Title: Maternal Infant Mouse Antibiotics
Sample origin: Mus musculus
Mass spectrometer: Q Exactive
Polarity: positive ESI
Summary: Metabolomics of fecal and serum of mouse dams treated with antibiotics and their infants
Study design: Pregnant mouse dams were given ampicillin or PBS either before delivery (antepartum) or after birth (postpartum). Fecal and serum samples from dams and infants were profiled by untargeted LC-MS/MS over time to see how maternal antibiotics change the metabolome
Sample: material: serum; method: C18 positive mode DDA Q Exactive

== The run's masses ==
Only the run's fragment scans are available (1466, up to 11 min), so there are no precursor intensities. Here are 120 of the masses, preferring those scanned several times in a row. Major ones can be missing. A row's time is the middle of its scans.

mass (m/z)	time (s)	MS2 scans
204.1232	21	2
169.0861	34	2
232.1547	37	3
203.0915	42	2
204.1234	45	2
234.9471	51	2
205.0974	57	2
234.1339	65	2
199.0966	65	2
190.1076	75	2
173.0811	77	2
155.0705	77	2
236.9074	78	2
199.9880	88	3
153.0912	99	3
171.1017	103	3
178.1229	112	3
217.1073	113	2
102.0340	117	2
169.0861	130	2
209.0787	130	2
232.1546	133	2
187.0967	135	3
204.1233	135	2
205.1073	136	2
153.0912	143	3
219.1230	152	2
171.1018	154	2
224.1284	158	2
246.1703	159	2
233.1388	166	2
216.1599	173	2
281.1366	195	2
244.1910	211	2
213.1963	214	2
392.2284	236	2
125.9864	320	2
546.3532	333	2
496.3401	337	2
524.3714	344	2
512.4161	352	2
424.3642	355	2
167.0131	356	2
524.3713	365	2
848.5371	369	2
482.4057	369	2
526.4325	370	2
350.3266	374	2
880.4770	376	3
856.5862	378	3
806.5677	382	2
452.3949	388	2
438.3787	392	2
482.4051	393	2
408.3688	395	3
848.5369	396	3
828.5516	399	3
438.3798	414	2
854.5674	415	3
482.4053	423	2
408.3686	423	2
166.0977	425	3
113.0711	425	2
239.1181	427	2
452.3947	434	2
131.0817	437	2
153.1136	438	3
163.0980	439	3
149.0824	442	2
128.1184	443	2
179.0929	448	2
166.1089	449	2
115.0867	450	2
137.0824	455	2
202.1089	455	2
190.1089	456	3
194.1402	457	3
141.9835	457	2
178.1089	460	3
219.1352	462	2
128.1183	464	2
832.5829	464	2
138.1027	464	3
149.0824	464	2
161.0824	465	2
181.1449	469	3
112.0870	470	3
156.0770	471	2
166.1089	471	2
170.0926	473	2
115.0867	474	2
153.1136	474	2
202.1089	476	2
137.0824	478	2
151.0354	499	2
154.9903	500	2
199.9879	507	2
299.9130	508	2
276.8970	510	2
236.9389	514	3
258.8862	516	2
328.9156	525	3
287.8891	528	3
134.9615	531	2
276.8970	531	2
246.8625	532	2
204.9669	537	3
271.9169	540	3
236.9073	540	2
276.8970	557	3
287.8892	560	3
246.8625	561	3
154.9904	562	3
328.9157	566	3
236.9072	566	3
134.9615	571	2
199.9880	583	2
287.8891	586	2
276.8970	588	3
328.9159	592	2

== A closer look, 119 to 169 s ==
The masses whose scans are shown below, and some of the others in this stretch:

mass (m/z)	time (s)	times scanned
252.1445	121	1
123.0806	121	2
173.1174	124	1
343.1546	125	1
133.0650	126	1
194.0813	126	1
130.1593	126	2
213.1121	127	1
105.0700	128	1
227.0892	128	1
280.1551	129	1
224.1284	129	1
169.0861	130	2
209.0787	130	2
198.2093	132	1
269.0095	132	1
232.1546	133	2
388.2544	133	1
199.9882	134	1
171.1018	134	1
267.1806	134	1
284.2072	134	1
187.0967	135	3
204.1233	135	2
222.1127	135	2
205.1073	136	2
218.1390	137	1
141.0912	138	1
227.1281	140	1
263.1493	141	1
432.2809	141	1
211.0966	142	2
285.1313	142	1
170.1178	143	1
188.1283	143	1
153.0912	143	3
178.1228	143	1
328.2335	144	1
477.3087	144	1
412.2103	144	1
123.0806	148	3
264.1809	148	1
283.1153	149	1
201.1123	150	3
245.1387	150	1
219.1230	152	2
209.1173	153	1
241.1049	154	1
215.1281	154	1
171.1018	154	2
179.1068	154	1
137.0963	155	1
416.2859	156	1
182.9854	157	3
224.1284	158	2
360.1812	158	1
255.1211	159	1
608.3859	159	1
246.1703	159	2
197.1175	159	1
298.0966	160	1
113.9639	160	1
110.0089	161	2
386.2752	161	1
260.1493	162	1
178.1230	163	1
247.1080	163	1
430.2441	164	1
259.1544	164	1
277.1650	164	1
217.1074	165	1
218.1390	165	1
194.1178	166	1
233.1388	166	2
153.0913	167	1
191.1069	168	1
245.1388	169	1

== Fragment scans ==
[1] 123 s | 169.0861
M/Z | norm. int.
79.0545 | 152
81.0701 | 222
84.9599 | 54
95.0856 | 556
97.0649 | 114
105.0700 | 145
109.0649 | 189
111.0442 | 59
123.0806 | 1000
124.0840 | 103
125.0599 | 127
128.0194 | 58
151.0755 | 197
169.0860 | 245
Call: The ion is C9H13O3+. (p = 1.00).
Peaks:
- m/z 79.0545 C6H7+ (C3H6O3 lost)
- m/z 81.0701 C6H9+ (C3H4O3 lost)
- m/z 95.0856 C7H11+ (C2H2O3 lost)
- m/z 97.0649 C6H9O+ (C3H4O2 lost)
- m/z 105.0700 C8H9+ (CH2O2 + H2O lost)
- m/z 109.0649 C7H9O+ (C2H4O2 lost)
- m/z 111.0442 C6H7O2+ (C3H6O lost)
- m/z 123.0806 C8H11O+ (CH2O2 lost)
- m/z 125.0599 C7H9O2+ (C2H4O lost)
- m/z 151.0755 C9H11O2+ (H2O lost)
- m/z 169.0860 C9H13O3+ precursor

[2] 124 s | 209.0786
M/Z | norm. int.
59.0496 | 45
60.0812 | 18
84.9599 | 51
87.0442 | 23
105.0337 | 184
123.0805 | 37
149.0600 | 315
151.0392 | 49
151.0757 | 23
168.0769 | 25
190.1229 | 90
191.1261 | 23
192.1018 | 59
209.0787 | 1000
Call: C9H14NaO4+; most likely C9H14O4 as [M+Na]+. No structure assigned. This ion alone may not settle the call. (p = 0.91).
Peaks:
- m/z 59.0496 C3H7O+ (C6H7NaO3 lost)
- m/z 87.0442 C4H7O2+ (C5H7NaO2 lost)
- m/z 105.0337 C7H5O+
- m/z 123.0805 C8H11O+ (CH3NaO3 lost)
- m/z 149.0600 C9H9O2+
- m/z 151.0757 C9H11O2+
- m/z 209.0787 C9H14NaO4+ precursor

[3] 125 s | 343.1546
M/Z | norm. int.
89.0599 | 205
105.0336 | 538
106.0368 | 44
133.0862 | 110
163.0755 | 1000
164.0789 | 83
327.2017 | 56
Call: The ion is C20H23O5+. (p = 1.00). Likely class: Benzene and substituted derivatives.
Peaks:
- m/z 105.0336 C7H5O+
- m/z 163.0755 C10H11O2+ (C10H12O3 lost)

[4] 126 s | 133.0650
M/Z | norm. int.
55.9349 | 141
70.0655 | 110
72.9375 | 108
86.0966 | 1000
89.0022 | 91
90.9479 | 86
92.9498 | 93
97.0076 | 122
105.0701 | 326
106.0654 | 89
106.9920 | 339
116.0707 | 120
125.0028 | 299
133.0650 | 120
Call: Losses from the precursor: CO to 105.0701. Fragments with one fitting formula: 105.0701 C8H9+, 86.0966 C5H12N+, 70.0655 C4H8N+.

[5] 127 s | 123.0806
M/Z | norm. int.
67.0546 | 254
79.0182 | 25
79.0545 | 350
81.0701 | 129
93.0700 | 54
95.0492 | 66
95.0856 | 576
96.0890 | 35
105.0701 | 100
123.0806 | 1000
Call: The ion is C8H11O+. (p = 1.00).
Peaks:
- m/z 67.0546 C5H7+ (C3H4O lost)
- m/z 79.0182 C5H3O+ (C3H8 lost)
- m/z 79.0545 C6H7+ (C2H4O lost)
- m/z 81.0701 C6H9+ (C2H2O lost)
- m/z 93.0700 C7H9+ (CH2O lost)
- m/z 95.0492 C6H7O+ (C2H4 lost)
- m/z 95.0856 C7H11+ (CO lost)
- m/z 105.0701 C8H9+ (H2O lost)
- m/z 123.0806 C8H11O+ precursor

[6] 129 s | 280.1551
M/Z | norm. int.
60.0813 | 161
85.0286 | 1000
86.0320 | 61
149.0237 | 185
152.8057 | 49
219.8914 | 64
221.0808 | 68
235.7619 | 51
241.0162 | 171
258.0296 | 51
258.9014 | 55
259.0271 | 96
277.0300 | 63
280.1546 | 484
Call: Formula candidates: C15H22NO4+, score 0.55. Under C15H22NO4+: assigned product ions: 221.0808 C12H13O4+, 149.0237 C8H5O3+, 85.0286 C4H5O2+, 60.0813 C3H10N+.

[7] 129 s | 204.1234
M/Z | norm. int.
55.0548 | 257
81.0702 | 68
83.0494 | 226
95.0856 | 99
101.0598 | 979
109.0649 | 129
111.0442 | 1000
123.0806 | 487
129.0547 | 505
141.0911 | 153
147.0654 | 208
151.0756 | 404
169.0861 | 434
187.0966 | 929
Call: Appears at about the same time as scan 2, and together they fit one molecule, C9H14O4, as [M+Na]+ there and [M+NH4]+ here. That would make the ion C9H18NO4+.
Peaks:
- m/z 55.0548 C4H7+ (C5H11NO4 lost)
- m/z 81.0702 C6H9+ (C3H9NO4 lost)
- m/z 83.0494 C5H7O+ (C4H11NO3 lost)
- m/z 95.0856 C7H11+ (C2H7NO4 lost)
- m/z 101.0598 C5H9O2+ (C4H9NO2 lost)
- m/z 109.0649 C7H9O+
- m/z 111.0442 C6H7O2+
- m/z 123.0806 C8H11O+
- m/z 129.0547 C6H9O3+ (C3H9NO lost)
- m/z 141.0911 C8H13O2+ (CH5NO2 lost)
- m/z 147.0654 C6H11O4+ (C3H7N lost)
- m/z 151.0756 C9H11O2+ (2 H2O + NH3 lost)
- m/z 169.0861 C9H13O3+ (H2O + NH3 lost)
- m/z 187.0966 C9H15O4+ (NH3 lost)

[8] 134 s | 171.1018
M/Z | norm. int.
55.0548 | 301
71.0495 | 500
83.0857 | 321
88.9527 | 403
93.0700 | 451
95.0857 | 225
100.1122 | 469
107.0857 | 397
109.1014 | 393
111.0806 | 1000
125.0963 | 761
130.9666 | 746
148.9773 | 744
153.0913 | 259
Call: C9H15O3+; most likely C9H14O3 as [M+H]+. No structure assigned. (p = 0.93).
Peaks:
- m/z 55.0548 C4H7+ (C5H8O3 lost)
- m/z 71.0495 C4H7O+ (C5H8O2 lost)
- m/z 83.0857 C6H11+ (C3H4O3 lost)
- m/z 93.0700 C7H9+ (C2H6O3 lost)
- m/z 95.0857 C7H11+ (C2H4O3 lost)
- m/z 107.0857 C8H11+ (CH2O2 + H2O lost)
- m/z 109.1014 C8H13+ (CH2O3 lost)
- m/z 111.0806 C7H11O+ (C2H4O2 lost)
- m/z 125.0963 C8H13O+ (CH2O2 lost)
- m/z 153.0913 C9H13O2+ (H2O lost)

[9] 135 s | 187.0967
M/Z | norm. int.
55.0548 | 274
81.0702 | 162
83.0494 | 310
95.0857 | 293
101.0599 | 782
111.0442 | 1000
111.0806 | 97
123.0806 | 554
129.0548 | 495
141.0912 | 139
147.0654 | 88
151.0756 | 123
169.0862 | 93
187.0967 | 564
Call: Comes out with scan 2, and the two masses fit one molecule, C9H14O4, as [M+Na]+ there and [M+H]+ here. The ion is then C9H15O4+.
Peaks:
- m/z 55.0548 C4H7+ (C5H8O4 lost)
- m/z 81.0702 C6H9+ (C3H6O4 lost)
- m/z 83.0494 C5H7O+ (C4H8O3 lost)
- m/z 95.0857 C7H11+ (C2H4O4 lost)
- m/z 101.0599 C5H9O2+ (C4H6O2 lost)
- m/z 111.0442 C6H7O2+ (C3H8O2 lost)
- m/z 111.0806 C7H11O+ (C2H4O3 lost)
- m/z 123.0806 C8H11O+ (CH2O2 + H2O lost)
- m/z 129.0548 C6H9O3+ (C3H6O lost)
- m/z 141.0912 C8H13O2+ (CH2O2 lost)
- m/z 147.0654 C6H11O4+ (C3H4 lost)
- m/z 151.0756 C9H11O2+ (2 H2O lost)
- m/z 169.0862 C9H13O3+ (H2O lost)
- m/z 187.0967 C9H15O4+ precursor

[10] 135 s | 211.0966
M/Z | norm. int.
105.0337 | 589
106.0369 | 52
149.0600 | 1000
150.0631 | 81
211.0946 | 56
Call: C11H15O4+; most likely C11H14O4 as [M+H]+. No structure assigned. (p = 0.99). Likely class: Benzene and substituted derivatives.
Possible structures for C11H14O4 [M+H]+ (probability):
- 2-(2-Hydroxyethoxy)ethyl benzoate, O=C(OCCOCCO)c1ccccc1, p=57%
- none of these, p=43%
Peaks:
- m/z 105.0337 C7H5O+ (C4H10O3 lost)
- m/z 149.0600 C9H9O2+ (C2H6O2 lost)
- m/z 211.0946 C11H15O4+ precursor

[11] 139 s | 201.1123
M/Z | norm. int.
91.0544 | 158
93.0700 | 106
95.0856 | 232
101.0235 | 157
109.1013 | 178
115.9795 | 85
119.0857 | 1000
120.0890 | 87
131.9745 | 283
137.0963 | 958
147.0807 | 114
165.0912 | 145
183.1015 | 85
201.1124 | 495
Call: The ion is C10H17O4+. (p = 1.00).
Peaks:
- m/z 91.0544 C7H7+
- m/z 93.0700 C7H9+ (C3H8O4 lost)
- m/z 95.0856 C7H11+ (C3H6O4 lost)
- m/z 101.0235 C4H5O3+ (C6H12O lost)
- m/z 109.1013 C8H13+ (C2H4O4 lost)
- m/z 119.0857 C9H11+
- m/z 137.0963 C9H13O+ (CH2O2 + H2O lost)
- m/z 147.0807 C10H11O+ (3 H2O lost)
- m/z 165.0912 C10H13O2+ (2 H2O lost)
- m/z 183.1015 C10H15O3+ (H2O lost)
- m/z 201.1124 C10H17O4+ precursor

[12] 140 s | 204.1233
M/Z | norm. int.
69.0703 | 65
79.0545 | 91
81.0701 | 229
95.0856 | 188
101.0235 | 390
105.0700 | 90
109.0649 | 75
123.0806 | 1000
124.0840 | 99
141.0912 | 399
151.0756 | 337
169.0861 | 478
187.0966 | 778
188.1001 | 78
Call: This mass peaks at the same time as that of scan 2, and together they fit one molecule, C9H14O4, as [M+Na]+ there and [M+NH4]+ here. That would make the ion C9H18NO4+.
Peaks:
- m/z 69.0703 C5H9+ (C4H9NO4 lost)
- m/z 79.0545 C6H7+
- m/z 81.0701 C6H9+ (C3H9NO4 lost)
- m/z 95.0856 C7H11+ (C2H7NO4 lost)
- m/z 101.0235 C4H5O3+ (C5H13NO lost)
- m/z 105.0700 C8H9+
- m/z 109.0649 C7H9O+
- m/z 123.0806 C8H11O+
- m/z 141.0912 C8H13O2+ (CH5NO2 lost)
- m/z 151.0756 C9H11O2+ (2 H2O + NH3 lost)
- m/z 169.0861 C9H13O3+ (H2O + NH3 lost)
- m/z 187.0966 C9H15O4+ (NH3 lost)

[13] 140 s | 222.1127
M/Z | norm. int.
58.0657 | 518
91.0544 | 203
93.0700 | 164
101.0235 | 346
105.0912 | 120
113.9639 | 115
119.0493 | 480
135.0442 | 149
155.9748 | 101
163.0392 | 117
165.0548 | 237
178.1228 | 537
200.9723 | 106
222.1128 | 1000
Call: The ion is C12H16NO3+. (p = 1.00).
Peaks:
- m/z 58.0657 C3H8N+ (C9H8O3 lost)
- m/z 91.0544 C7H7+ (C5H9NO3 lost)
- m/z 93.0700 C7H9+ (C5H7NO3 lost)
- m/z 101.0235 C4H5O3+ (C8H11N lost)
- m/z 119.0493 C8H7O+ (C4H9NO2 lost)
- m/z 135.0442 C8H7O2+ (C4H9NO lost)
- m/z 163.0392 C9H7O3+ (C3H9N lost)
- m/z 165.0548 C9H9O3+ (C3H7N lost)
- m/z 178.1228 C11H16NO+ (CO2 lost)
- m/z 222.1128 C12H16NO3+ precursor

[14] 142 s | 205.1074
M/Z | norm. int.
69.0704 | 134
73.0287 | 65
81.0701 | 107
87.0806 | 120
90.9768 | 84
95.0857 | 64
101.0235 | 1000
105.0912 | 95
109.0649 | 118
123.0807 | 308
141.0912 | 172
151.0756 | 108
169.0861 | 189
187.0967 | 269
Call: C9H17O5+; most likely C9H16O5 as [M+H]+. No structure assigned. (p = 0.99).
Peaks:
- m/z 69.0704 C5H9+ (C4H8O5 lost)
- m/z 73.0287 C3H5O2+ (C6H12O3 lost)
- m/z 81.0701 C6H9+ (C3H8O5 lost)
- m/z 87.0806 C5H11O+ (C4H6O4 lost)
- m/z 95.0857 C7H11+ (C2H6O5 lost)
- m/z 101.0235 C4H5O3+ (C5H12O2 lost)
- m/z 105.0912 C5H13O2+ (C4H4O3 lost)
- m/z 109.0649 C7H9O+
- m/z 123.0807 C8H11O+
- m/z 141.0912 C8H13O2+ (CH2O2 + H2O lost)
- m/z 151.0756 C9H11O2+ (3 H2O lost)
- m/z 169.0861 C9H13O3+ (2 H2O lost)
- m/z 187.0967 C9H15O4+ (H2O lost)

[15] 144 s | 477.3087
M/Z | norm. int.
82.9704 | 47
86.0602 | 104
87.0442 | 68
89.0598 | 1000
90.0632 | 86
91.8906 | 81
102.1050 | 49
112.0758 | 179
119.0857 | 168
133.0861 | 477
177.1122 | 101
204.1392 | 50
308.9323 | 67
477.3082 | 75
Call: Fragments with one fitting formula: 133.0861 C6H13O3+, 119.0857 C9H11+, 112.0758 C6H10NO+, 89.0598 C4H9O2+, 87.0442 C4H7O2+, 86.0602 C4H8NO+.

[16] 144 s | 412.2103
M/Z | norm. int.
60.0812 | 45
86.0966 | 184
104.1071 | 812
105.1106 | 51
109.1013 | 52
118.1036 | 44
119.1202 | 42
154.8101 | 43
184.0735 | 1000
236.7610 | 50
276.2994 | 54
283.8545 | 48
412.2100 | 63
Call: Tentatively the lipid LPC 9:1;O (C17H34NO8P, [M+H]+). (p = 0.73).
Peaks:
- m/z 60.0812 C3H10N+
- m/z 86.0966 C5H12N+
- m/z 104.1071 C5H14NO+
- m/z 109.1013 C8H13+
- m/z 184.0735 C5H15NO4P+
- m/z 412.2100 C17H35NO8P+ precursor

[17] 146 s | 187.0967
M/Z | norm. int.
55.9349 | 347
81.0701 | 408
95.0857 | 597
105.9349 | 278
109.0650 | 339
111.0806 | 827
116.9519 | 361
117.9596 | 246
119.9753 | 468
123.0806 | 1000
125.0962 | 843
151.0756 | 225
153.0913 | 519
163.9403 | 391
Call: This mass peaks at the same time as that of scan 2, and the two masses fit one molecule, C9H14O4, as [M+Na]+ there and [M+H]+ here. The ion is then C9H15O4+.
Peaks:
- m/z 81.0701 C6H9+ (C3H6O4 lost)
- m/z 95.0857 C7H11+ (C2H4O4 lost)
- m/z 109.0650 C7H9O+ (C2H6O3 lost)
- m/z 111.0806 C7H11O+ (C2H4O3 lost)
- m/z 123.0806 C8H11O+ (CH2O2 + H2O lost)
- m/z 125.0962 C8H13O+ (CH2O3 lost)
- m/z 151.0756 C9H11O2+ (2 H2O lost)

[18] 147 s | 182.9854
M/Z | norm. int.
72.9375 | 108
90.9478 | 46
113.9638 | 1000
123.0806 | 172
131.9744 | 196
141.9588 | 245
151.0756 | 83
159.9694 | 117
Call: Likely inorganic or metal-containing ion. (p = 0.80)

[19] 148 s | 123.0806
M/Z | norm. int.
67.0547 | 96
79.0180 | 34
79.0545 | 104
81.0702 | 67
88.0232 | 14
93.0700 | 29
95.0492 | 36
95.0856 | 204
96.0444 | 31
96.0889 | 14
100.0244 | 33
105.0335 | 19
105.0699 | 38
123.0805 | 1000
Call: The ion is C8H11O+. May be an in-source fragment. (p = 1.00).
Peaks:
- m/z 67.0547 C5H7+ (C3H4O lost)
- m/z 79.0180 C5H3O+ (C3H8 lost)
- m/z 79.0545 C6H7+ (C2H4O lost)
- m/z 81.0702 C6H9+ (C2H2O lost)
- m/z 93.0700 C7H9+ (CH2O lost)
- m/z 95.0492 C6H7O+ (C2H4 lost)
- m/z 95.0856 C7H11+ (CO lost)
- m/z 105.0699 C8H9+ (H2O lost)
- m/z 123.0805 C8H11O+ precursor

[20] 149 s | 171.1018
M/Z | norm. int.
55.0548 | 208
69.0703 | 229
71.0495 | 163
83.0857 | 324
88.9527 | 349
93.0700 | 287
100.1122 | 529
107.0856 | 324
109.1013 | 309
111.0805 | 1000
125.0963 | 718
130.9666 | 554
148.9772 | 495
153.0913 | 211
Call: C9H15O3+; most likely C9H14O3 as [M+H]+. No structure assigned. (p = 0.93).
Peaks:
- m/z 55.0548 C4H7+ (C5H8O3 lost)
- m/z 69.0703 C5H9+ (C4H6O3 lost)
- m/z 71.0495 C4H7O+ (C5H8O2 lost)
- m/z 83.0857 C6H11+ (C3H4O3 lost)
- m/z 93.0700 C7H9+ (C2H6O3 lost)
- m/z 107.0856 C8H11+ (CH2O2 + H2O lost)
- m/z 109.1013 C8H13+ (CH2O3 lost)
- m/z 111.0805 C7H11O+ (C2H4O2 lost)
- m/z 125.0963 C8H13O+ (CH2O2 lost)
- m/z 153.0913 C9H13O2+ (H2O lost)

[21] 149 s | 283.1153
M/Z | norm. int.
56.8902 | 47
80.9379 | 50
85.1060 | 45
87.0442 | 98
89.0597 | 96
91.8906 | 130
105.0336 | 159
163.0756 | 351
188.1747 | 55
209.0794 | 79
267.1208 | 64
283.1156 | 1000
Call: C12H20NaO6+; most likely C12H20O6 as [M+Na]+. No structure assigned. (p = 0.70).
Possible structures for C12H20O6 [M+Na]+ (probability):
- 1,2,3-tripropanoylglycerol, CCC(=O)OCC(COC(=O)CC)OC(=O)CC, p=31%
- none of these, p=69%
Peaks:
- m/z 87.0442 C4H7O2+ (C8H13NaO4 lost)
- m/z 89.0597 C4H9O2+ (C8H11NaO4 lost)
- m/z 105.0336 C7H5O+
- m/z 163.0756 C10H11O2+
- m/z 209.0794 C9H14NaO4+ (C3H6O2 lost)
- m/z 283.1156 C12H20NaO6+ precursor

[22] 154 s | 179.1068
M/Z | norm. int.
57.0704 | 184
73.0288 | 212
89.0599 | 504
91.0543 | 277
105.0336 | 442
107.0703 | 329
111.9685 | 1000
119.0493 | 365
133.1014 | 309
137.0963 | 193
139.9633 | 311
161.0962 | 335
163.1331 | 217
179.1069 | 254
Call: C11H15O2+; most likely C11H14O2 as [M+H]+. No structure assigned. (p = 0.87).
Peaks:
- m/z 57.0704 C4H9+ (C7H6O2 lost)
- m/z 73.0288 C3H5O2+ (C8H10 lost)
- m/z 91.0543 C7H7+ (C4H8O2 lost)
- m/z 105.0336 C7H5O+ (C4H10O lost)
- m/z 119.0493 C8H7O+ (C3H8O lost)
- m/z 133.1014 C10H13+ (CH2O2 lost)
- m/z 137.0963 C9H13O+ (C2H2O lost)
- m/z 161.0962 C11H13O+ (H2O lost)
- m/z 179.1069 C11H15O2+ precursor

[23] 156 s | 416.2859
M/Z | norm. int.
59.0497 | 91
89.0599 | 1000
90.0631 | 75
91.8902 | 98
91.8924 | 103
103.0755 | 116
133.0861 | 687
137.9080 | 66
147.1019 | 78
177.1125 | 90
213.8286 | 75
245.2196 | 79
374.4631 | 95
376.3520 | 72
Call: Tentatively OCCOCCOCCOCCCOCCCOCCOCCOCCO or a related isomer (C18H38O9, [M+NH4]+). (p = 0.50). Likely class: Organooxygen compounds.
Peaks:
- m/z 59.0497 C3H7O+
- m/z 89.0599 C4H9O2+
- m/z 103.0755 C5H11O2+
- m/z 133.0861 C6H13O3+
- m/z 147.1019 C7H15O3+
- m/z 177.1125 C8H17O4+

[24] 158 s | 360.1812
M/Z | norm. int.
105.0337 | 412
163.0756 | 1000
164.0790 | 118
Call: Tentatively Di(propylene glycol) dibenzoate, CC(COCC(C)OC(=O)c1ccccc1)OC(=O)c1ccccc1 (C20H22O5, [M+NH4]+). (p = 0.63). Likely class: Benzene and substituted derivatives.
Possible structures for C20H22O5 [M+NH4]+ (probability):
- Di(propylene glycol) dibenzoate, CC(COCC(C)OC(=O)c1ccccc1)OC(=O)c1ccccc1, p=63%
- 2-(2-benzoyloxypropoxy)propyl benzoate, CC(COC(=O)c1ccccc1)OCC(C)OC(=O)c1ccccc1, p=14%
- 2-(1-benzoyloxypropan-2-yloxy)propyl benzoate, CC(COC(=O)c1ccccc1)OC(C)COC(=O)c1ccccc1, p=6%
- 3-(3-benzoyloxypropoxy)propyl benzoate, O=C(OCCCOCCCOC(=O)c1ccccc1)c1ccccc1, p=4%
- none of these, p=13%
Peaks:
- m/z 105.0337 C7H5O+
- m/z 163.0756 C10H11O2+ (C10H15NO3 lost)

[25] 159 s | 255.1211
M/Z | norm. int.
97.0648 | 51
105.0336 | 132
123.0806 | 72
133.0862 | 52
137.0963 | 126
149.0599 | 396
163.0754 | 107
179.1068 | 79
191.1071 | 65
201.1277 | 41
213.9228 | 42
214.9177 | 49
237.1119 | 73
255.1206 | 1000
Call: Tentatively 3-hydroxyundecanedioic acid, O=C(O)CCCCCCCC(O)CC(=O)O or a related isomer (C11H20O5, [M+Na]+). This ion alone may not settle the call. (p = 0.50).
Peaks:
- m/z 97.0648 C6H9O+ (C5H11NaO4 lost)
- m/z 105.0336 C7H5O+
- m/z 123.0806 C8H11O+
- m/z 133.0862 C6H13O3+ (C5H7NaO2 lost)
- m/z 137.0963 C9H13O+
- m/z 149.0599 C9H9O2+
- m/z 163.0754 C10H11O2+
- m/z 179.1068 C11H15O2+
- m/z 255.1206 C11H20NaO5+ precursor

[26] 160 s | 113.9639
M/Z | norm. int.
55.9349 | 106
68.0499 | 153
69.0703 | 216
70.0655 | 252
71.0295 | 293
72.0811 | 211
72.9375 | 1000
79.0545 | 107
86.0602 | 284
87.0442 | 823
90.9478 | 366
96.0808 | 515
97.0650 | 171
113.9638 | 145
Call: Reads as iron adduct ion (FeC2H4NO+). A better scan would help confirm this. (p = 0.95)

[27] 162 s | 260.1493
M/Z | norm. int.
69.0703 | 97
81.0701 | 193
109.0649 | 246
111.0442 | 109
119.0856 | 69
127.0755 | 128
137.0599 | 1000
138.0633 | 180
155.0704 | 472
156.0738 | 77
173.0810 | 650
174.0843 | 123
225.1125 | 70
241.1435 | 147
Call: Best ion formula, uncertain: C12H22NO5+. A better scan would help confirm this. (p = 0.76).
Peaks:
- m/z 69.0703 C5H9+ (C7H13NO5 lost)
- m/z 81.0701 C6H9+ (C6H13NO5 lost)
- m/z 109.0649 C7H9O+ (C5H13NO4 lost)
- m/z 111.0442 C6H7O2+ (C6H15NO3 lost)
- m/z 119.0856 C9H11+
- m/z 127.0755 C7H11O2+ (C5H11NO3 lost)
- m/z 137.0599 C8H9O2+
- m/z 155.0704 C8H11O3+ (C4H11NO2 lost)
- m/z 173.0810 C8H13O4+ (C4H9NO lost)
- m/z 225.1125 C12H17O4+ (H2O + NH3 lost)

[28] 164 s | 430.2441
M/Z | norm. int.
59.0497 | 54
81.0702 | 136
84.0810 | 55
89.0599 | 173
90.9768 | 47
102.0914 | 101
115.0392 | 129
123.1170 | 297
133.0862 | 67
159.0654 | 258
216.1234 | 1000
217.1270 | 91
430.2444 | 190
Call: Tentatively COC(=O)CCC(=O)OCCN1C(C)(C)CC(OC(=O)CCC(=O)OC)CC1(C)C (C21H35NO8, [M+H]+). (p = 0.66).
Possible structures for C21H35NO8 [M+H]+ (probability):
- COC(=O)CCC(=O)OCCN1C(C)(C)CC(OC(=O)CCC(=O)OC)CC1(C)C, p=66%
- none of these, p=34%
Peaks:
- m/z 59.0497 C3H7O+
- m/z 81.0702 C6H9+
- m/z 84.0810 C5H10N+
- m/z 89.0599 C4H9O2+
- m/z 102.0914 C5H12NO+
- m/z 115.0392 C5H7O3+
- m/z 123.1170 C9H15+
- m/z 133.0862 C6H13O3+
- m/z 159.0654 C7H11O4+
- m/z 216.1234 C10H18NO4+
- m/z 430.2444 C21H36NO8+ precursor

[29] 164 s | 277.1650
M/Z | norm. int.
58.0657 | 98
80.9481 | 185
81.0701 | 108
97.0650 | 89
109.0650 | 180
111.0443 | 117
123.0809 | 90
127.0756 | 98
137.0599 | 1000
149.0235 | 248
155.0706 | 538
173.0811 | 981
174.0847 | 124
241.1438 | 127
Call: Best ion formula, uncertain: C13H25O6+. (p = 0.82).
Peaks:
- m/z 81.0701 C6H9+ (C7H16O6 lost)
- m/z 97.0650 C6H9O+ (C7H16O5 lost)
- m/z 109.0650 C7H9O+
- m/z 111.0443 C6H7O2+
- m/z 123.0809 C8H11O+
- m/z 127.0756 C7H11O2+ (C6H14O4 lost)
- m/z 137.0599 C8H9O2+
- m/z 173.0811 C8H13O4+ (C5H12O2 lost)
- m/z 241.1438 C13H21O4+ (2 H2O lost)

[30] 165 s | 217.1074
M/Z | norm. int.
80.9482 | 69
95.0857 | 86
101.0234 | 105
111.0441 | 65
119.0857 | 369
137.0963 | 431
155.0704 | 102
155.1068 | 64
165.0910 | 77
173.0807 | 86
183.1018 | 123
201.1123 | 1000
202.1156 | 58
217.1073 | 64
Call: Best ion formula, uncertain: C10H17O5+.

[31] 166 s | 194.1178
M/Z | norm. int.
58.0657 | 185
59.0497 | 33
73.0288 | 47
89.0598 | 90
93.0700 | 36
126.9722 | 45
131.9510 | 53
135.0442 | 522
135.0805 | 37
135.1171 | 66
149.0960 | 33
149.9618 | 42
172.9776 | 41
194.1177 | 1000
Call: Best ion formula, uncertain: C11H16NO2+. (p = 0.66).
Possible structures for C11H16NO2 [M]+ (probability):
- (3-carboxyphenyl)methyl-trimethylazanium, C[N+](C)(C)Cc1cccc(C(=O)O)c1, p=36%
- (4-carboxyphenyl)methyl-trimethylazanium, C[N+](C)(C)Cc1ccc(C(=O)O)cc1, p=5%
- none of these, p=59%
Peaks:
- m/z 58.0657 C3H8N+ (C8H8O2 lost)
- m/z 59.0497 C3H7O+ (C8H9NO lost)
- m/z 73.0288 C3H5O2+ (C8H11N lost)
- m/z 93.0700 C7H9+ (C4H7NO2 lost)
- m/z 135.0442 C8H7O2+ (C3H9N lost)
- m/z 135.0805 C9H11O+ (C2H5NO lost)
- m/z 135.1171 C10H15+ (CHNO2 lost)
- m/z 149.0960 C10H13O+ (CH3NO lost)
- m/z 194.1177 C11H16NO2+ precursor

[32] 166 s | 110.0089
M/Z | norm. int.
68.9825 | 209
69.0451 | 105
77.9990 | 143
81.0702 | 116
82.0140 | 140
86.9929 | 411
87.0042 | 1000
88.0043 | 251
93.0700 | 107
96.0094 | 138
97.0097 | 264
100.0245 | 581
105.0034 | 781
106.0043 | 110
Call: Reads as magnesium adduct ion (MgC3H4NO2+). (p = 0.96)

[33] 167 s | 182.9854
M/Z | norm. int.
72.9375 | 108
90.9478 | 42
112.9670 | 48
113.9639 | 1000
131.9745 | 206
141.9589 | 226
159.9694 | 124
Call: Likely inorganic or metal-containing ion. (p = 0.80)

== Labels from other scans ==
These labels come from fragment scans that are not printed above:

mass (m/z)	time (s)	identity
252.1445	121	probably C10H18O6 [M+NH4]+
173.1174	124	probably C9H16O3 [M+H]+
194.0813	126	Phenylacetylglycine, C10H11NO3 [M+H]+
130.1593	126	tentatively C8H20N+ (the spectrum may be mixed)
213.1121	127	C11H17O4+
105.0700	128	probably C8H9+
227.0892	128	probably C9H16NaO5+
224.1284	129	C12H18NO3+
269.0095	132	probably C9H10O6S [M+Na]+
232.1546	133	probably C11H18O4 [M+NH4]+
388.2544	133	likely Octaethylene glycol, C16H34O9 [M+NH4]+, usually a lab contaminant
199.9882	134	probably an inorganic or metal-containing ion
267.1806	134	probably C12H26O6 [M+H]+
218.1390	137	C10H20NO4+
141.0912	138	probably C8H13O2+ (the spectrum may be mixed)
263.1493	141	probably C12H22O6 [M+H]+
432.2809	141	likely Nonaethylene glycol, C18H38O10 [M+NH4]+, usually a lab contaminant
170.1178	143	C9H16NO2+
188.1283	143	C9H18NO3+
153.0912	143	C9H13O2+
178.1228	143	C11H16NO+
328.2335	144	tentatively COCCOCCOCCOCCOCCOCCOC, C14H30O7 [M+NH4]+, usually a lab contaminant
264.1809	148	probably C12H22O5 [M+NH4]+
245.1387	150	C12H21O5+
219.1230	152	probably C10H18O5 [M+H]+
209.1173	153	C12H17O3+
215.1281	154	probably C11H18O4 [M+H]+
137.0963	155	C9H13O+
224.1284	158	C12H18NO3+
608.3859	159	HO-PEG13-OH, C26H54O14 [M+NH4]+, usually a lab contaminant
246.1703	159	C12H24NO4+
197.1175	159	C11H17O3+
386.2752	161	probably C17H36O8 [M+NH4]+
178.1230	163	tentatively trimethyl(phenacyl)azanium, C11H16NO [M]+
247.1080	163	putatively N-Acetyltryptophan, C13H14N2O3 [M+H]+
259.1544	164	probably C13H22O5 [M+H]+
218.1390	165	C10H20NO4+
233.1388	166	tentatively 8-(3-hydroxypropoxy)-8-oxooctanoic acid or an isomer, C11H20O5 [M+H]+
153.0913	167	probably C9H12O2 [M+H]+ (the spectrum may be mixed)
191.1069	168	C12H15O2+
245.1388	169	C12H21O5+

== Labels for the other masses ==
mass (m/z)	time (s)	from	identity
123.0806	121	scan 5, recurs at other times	C8H11O+ (perhaps background, or a peak's tail)
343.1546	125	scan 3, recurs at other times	C20H23O5+ (perhaps background, or a peak's tail)
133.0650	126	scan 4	unassigned
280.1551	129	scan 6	unassigned
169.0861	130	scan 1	C9H13O3+
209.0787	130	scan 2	probably C9H14O4 [M+Na]+
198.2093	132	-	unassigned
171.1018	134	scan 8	probably C9H14O3 [M+H]+
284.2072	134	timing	probably [M+NH4]+ of the molecule that gives 267.1806 (C12H26O6)
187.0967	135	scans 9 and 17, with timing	probably [M+H-H2O]+ of the molecule that gives 205.1073 (C9H16O5)
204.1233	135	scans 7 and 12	C9H18NO4+
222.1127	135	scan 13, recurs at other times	C12H16NO3+ (perhaps background, or a peak's tail)
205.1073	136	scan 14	probably C9H16O5 [M+H]+
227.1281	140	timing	probably [M+H-2H2O]+ of the molecule that gives 263.1493 (C12H22O6)
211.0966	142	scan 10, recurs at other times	probably C11H14O4 [M+H]+ (perhaps background, or a peak's tail)
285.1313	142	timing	probably [M+Na]+ of the molecule that gives 263.1493 (C12H22O6)
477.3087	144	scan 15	unassigned
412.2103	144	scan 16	tentatively LPC 9:1;O, C17H34NO8P [M+H]+
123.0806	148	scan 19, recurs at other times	C8H11O+ (perhaps background, or a peak's tail)
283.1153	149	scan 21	probably C12H20O6 [M+Na]+
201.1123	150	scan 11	C10H17O4+
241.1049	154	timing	probably [M+Na]+ of the molecule that gives 219.1230 (C10H18O5)
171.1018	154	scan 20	probably C9H14O3 [M+H]+
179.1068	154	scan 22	probably C11H14O2 [M+H]+
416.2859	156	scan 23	tentatively OCCOCCOCCOCCCOCCCOCCOCCOCCO or an isomer, C18H38O9 [M+NH4]+, usually a lab contaminant
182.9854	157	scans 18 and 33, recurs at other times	probably an inorganic or metal-containing ion (perhaps background, or a peak's tail)
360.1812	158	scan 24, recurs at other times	tentatively Di(propylene glycol) dibenzoate, C20H22O5 [M+NH4]+, usually a lab contaminant (perhaps background, or a peak's tail)
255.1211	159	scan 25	tentatively 3-hydroxyundecanedioic acid or an isomer, C11H20O5 [M+Na]+
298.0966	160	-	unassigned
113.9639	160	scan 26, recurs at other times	probably an iron adduct ion (perhaps background, or a peak's tail)
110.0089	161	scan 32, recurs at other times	probably a magnesium adduct ion (perhaps background, or a peak's tail)
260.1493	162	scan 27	tentatively C12H22NO5+
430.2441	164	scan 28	tentatively COC(=O)CCC(=O)OCCN1C(C)(C)CC(OC(=O)CCC(=O)OC)CC1(C)C, C21H35NO8 [M+H]+, usually a lab contaminant
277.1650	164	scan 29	tentatively C13H25O6+
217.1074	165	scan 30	tentatively C10H17O5+
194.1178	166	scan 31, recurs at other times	tentatively C11H16NO2+ (perhaps background, or a peak's tail)

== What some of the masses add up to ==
- At 134 s, 2 masses probably come from one molecule, C12H26O6: 267.1806 [M+H]+ and 284.2072 [M+NH4]+.
- At 136 s, 2 masses probably come from one molecule, C9H16O5: 205.1073 [M+H]+ and 187.0967 [M+H-H2O]+.
- At 141 s, 3 masses probably come from one molecule, C12H22O6: 263.1493 [M+H]+, 285.1313 [M+Na]+ and 227.1281 [M+H-2H2O]+.
- At 152 s, 2 masses probably come from one molecule, C10H18O5: 219.1230 [M+H]+ and 241.1049 [M+Na]+.